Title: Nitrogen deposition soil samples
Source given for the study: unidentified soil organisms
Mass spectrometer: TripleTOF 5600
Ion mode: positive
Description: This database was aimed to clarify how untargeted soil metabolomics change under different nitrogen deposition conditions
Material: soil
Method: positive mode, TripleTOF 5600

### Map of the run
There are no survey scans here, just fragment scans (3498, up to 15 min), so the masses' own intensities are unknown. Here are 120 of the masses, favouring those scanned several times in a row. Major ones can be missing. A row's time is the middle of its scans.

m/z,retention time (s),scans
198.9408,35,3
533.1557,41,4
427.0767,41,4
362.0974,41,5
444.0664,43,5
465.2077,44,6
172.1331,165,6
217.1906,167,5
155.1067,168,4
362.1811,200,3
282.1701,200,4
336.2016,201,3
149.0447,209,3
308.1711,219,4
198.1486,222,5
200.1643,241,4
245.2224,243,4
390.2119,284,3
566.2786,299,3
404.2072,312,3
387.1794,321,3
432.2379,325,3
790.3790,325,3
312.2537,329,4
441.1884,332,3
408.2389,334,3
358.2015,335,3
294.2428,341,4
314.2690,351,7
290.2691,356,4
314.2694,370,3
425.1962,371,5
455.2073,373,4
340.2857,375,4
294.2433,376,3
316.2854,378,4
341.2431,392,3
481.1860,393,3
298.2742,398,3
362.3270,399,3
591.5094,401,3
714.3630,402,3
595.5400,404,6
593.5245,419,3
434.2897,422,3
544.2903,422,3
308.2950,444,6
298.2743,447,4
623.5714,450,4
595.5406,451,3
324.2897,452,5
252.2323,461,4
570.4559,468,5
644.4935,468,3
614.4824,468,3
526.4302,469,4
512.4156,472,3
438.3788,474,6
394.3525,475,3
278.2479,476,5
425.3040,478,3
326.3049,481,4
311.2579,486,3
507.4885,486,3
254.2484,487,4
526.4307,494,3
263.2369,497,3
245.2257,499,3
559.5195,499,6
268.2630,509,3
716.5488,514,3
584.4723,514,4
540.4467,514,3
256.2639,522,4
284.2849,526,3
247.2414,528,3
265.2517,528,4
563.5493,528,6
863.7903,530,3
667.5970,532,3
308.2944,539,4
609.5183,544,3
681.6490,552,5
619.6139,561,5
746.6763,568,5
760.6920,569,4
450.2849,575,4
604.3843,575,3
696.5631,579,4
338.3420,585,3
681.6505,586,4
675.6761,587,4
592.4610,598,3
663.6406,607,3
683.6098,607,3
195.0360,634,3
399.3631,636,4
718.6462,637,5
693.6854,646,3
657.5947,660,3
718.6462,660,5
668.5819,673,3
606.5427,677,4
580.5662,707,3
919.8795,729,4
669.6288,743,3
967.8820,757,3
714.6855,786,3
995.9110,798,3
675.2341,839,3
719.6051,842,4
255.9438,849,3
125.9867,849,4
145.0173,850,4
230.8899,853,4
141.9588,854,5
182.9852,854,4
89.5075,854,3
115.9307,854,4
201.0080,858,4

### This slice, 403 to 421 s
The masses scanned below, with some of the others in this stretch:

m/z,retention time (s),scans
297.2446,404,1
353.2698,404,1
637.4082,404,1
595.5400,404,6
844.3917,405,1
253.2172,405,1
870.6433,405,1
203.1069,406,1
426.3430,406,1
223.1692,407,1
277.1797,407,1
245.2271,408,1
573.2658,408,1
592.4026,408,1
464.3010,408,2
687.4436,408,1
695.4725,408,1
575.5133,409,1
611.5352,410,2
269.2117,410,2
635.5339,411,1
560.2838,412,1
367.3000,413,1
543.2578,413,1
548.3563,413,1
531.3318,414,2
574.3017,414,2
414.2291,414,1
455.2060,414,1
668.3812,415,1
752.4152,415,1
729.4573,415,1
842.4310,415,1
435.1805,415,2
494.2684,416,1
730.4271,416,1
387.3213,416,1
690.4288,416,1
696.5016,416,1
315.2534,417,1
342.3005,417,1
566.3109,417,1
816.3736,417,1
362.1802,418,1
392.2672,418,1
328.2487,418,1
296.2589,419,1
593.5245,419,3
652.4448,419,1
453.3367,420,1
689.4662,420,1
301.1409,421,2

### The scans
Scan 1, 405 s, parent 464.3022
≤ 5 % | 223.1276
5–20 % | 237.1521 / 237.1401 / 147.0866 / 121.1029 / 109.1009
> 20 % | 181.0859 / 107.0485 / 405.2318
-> Fragments: 405.2318 C23H33O6+, 181.0859 C10H13O3+, 107.0485 C7H7O+. The ion is C26H42NO6+. (p = 0.99)

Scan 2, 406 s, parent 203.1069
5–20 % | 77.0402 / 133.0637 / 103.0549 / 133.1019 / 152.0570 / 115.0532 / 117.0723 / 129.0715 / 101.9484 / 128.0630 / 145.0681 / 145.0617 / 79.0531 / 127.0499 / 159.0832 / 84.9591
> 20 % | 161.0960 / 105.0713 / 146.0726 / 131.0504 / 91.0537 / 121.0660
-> Fragments: 161.0960 C11H13O+, 105.0713 C8H9+. The ion is C13H15O2+. (p = 1.00)

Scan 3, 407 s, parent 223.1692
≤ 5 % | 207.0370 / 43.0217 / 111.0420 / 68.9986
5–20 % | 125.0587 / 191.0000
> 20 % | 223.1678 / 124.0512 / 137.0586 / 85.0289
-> Assigned ions: 137.0586 C8H9O2+, 125.0587 C7H9O2+, 85.0289 C4H5O2+. Likely formula C14H22O2 ([M+H]+, ion C14H23O2+). (p = 0.99)

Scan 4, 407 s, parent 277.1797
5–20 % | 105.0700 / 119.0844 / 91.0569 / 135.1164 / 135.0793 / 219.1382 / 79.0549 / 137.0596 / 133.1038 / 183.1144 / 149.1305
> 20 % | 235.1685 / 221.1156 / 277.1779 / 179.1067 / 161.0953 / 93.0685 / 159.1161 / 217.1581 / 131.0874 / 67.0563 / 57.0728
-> Likely formula C17H24O3 ([M+H]+, ion C17H25O3+). (p = 0.94)

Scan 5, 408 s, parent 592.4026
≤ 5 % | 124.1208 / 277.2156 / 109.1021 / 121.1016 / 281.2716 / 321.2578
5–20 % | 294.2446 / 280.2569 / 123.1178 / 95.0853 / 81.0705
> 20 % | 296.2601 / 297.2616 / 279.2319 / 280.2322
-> Small ions: 123.1178 C9H15+, 81.0705 C6H9+.

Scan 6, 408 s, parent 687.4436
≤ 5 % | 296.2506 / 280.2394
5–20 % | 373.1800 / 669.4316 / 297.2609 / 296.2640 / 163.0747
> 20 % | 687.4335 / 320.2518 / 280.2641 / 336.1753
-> Ion C45H56FN4O+; neutral C45H55FN4O, RDBE 20; structure open.

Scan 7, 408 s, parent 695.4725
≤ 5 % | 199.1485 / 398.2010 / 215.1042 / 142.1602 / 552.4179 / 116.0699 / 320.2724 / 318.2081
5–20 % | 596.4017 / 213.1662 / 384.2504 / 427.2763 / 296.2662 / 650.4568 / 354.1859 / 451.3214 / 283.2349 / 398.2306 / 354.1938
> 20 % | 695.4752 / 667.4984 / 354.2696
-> Small ions: 142.1602 C9H20N+, 116.0699 C5H10NO2+.

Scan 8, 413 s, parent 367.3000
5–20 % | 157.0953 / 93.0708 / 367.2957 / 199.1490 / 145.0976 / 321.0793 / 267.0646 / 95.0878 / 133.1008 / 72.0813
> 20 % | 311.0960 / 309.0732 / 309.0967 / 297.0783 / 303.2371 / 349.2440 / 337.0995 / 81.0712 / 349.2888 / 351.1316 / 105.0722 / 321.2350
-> Mass differences fit H2O to 349.2888. Small ions: 93.0708 C7H9+, 81.0712 C6H9+, 72.0813 C4H10N+.

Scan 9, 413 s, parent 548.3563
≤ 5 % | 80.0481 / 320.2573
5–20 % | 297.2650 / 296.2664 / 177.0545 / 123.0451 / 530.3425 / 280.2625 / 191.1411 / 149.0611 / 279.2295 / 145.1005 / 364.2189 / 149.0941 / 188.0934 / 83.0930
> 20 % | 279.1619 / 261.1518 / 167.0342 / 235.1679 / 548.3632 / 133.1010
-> Ion formula probably C31H50NO7+. Another ion of the same compound would help confirm this. (p = 0.70)

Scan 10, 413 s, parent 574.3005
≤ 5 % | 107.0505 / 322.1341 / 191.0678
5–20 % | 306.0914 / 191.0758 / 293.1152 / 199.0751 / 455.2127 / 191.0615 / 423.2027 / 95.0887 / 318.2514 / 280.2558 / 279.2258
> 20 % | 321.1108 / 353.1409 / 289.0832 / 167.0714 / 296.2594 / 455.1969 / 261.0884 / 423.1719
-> The ion is C31H44NO9+. (p = 0.98) Likely class: 2-arylbenzofuran flavonoids.

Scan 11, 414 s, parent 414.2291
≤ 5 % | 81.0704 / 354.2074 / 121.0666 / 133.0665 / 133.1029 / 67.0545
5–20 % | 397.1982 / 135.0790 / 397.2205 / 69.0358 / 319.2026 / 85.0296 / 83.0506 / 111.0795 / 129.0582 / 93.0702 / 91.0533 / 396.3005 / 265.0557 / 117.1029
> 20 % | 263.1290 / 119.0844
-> Likely formula C24H28O5 ([M+NH4]+, ion C24H32NO5+). (p = 0.91)

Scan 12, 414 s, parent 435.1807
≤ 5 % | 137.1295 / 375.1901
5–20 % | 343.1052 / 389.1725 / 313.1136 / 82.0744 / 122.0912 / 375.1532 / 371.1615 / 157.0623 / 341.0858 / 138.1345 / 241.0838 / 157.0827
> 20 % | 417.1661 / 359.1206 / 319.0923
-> Likely formula C26H26O6 ([M+H]+, ion C26H27O6+). A better scan would help confirm this. (p = 0.78)

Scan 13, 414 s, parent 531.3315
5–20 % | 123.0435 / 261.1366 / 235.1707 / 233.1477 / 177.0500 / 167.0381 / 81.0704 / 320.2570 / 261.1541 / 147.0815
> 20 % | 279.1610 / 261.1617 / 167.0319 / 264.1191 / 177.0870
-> Ion formula probably C31H47O7+. A better scan would help confirm this. (p = 0.76)

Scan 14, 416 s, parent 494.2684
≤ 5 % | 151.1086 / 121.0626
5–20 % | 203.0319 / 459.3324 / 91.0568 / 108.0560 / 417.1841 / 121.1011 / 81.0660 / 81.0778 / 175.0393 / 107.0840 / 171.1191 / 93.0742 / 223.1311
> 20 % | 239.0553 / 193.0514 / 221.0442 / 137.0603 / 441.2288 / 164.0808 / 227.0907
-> Tentative formulas, best first: C25H40N3O5S+ 0.08.

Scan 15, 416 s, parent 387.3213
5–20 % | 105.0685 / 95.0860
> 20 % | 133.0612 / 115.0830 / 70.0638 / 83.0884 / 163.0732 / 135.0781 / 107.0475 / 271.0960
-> Small ions: 95.0860 C7H11+, 70.0638 C4H8N+. Often a marker: 70.0638 (proline immonium); isomers are possible.

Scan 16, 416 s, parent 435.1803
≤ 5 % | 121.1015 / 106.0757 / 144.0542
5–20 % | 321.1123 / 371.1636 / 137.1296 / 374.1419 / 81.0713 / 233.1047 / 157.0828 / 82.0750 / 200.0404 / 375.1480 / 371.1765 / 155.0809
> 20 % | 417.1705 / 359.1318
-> Ion formula probably C26H27O6+. (p = 0.68).
Ranked candidates for C26H26O6 [M+H]+:
  0.36 Mundulone, COc1c(-c2coc3cc4c(cc3c2=O)CC(O)C(C)(C)O4)ccc2c1C=CC(C)(C)O2
  0.64 other

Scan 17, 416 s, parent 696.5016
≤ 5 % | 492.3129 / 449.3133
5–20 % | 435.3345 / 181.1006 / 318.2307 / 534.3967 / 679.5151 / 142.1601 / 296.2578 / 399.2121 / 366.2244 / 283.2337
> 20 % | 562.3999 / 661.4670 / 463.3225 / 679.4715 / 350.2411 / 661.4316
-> Tentative formulas, best first: C34H70N3O11+ 0.15. Mass differences fit NH3 to 679.4715, H2O + NH3 to 661.4670. Small ions: 142.1601 C9H20N+.

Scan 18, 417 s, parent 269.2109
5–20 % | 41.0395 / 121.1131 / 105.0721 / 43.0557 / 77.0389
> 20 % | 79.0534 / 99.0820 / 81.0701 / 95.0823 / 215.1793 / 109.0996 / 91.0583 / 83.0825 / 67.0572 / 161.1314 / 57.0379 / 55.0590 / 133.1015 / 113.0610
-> Assigned product ions: 215.1793 C16H23+, 99.0820 C6H11O+, 81.0701 C6H9+, 79.0534 C6H7+. A weak lead: FA 16:2;O, C16H28O3, [M+H]+. (p = 0.52)

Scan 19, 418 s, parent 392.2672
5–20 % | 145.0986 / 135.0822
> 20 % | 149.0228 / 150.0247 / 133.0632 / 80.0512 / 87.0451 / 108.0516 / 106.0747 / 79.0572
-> Small ions: 87.0451 C4H7O2+, 80.0512 C5H6N+.

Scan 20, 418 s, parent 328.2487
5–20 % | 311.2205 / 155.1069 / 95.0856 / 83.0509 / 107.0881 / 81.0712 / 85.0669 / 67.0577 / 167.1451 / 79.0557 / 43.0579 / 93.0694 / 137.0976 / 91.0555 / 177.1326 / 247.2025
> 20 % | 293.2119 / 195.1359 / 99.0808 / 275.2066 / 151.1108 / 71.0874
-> Likely formula C18H30O4 ([M+NH4]+, ion C18H34NO4+). (p = 0.94)

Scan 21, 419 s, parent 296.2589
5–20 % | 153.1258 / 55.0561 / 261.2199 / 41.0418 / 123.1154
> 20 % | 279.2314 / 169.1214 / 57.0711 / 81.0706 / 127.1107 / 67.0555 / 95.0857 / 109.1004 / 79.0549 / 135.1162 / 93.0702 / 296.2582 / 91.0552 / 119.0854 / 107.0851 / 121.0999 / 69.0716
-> The ion is C18H34NO2+. (p = 0.99)

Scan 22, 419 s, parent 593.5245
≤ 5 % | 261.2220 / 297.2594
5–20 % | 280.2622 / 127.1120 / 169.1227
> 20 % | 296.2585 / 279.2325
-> Tentative formulas, best first: C36H69N2O4+ 0.44.

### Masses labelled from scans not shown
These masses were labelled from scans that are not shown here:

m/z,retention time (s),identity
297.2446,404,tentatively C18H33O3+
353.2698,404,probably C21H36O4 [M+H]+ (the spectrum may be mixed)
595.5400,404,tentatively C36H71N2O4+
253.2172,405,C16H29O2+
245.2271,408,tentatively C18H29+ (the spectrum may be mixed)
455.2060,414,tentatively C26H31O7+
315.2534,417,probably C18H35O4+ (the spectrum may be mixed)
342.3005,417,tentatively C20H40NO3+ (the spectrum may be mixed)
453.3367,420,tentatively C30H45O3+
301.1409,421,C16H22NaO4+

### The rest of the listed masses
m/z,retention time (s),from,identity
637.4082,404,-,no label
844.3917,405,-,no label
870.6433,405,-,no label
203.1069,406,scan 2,C13H15O2+
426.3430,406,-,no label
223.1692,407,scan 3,probably C14H22O2 [M+H]+
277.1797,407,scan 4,probably C17H24O3 [M+H]+
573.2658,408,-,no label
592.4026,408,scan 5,no label
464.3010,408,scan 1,C26H42NO6+
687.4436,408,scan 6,C45H56FN4O+
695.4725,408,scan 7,no label
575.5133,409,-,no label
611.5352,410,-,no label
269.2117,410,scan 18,"tentatively FA 16:2;O, C16H28O3 [M+H]+"
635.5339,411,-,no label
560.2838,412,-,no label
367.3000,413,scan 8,no label
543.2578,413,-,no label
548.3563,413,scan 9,tentatively C31H50NO7+
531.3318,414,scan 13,tentatively C31H47O7+
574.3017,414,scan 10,C31H44NO9+
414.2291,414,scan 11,probably C24H28O5 [M+NH4]+
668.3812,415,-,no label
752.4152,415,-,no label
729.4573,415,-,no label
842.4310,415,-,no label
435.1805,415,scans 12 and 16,probably C26H26O6 [M+H]+
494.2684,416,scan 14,no label
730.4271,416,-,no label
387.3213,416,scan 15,no label
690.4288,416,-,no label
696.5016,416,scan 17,no label
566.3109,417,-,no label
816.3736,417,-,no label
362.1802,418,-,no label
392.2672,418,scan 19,no label
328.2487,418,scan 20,probably C18H30O4 [M+NH4]+
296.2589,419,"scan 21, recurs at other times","C18H34NO2+ (perhaps background, or a peak's tail)"
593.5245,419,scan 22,no label
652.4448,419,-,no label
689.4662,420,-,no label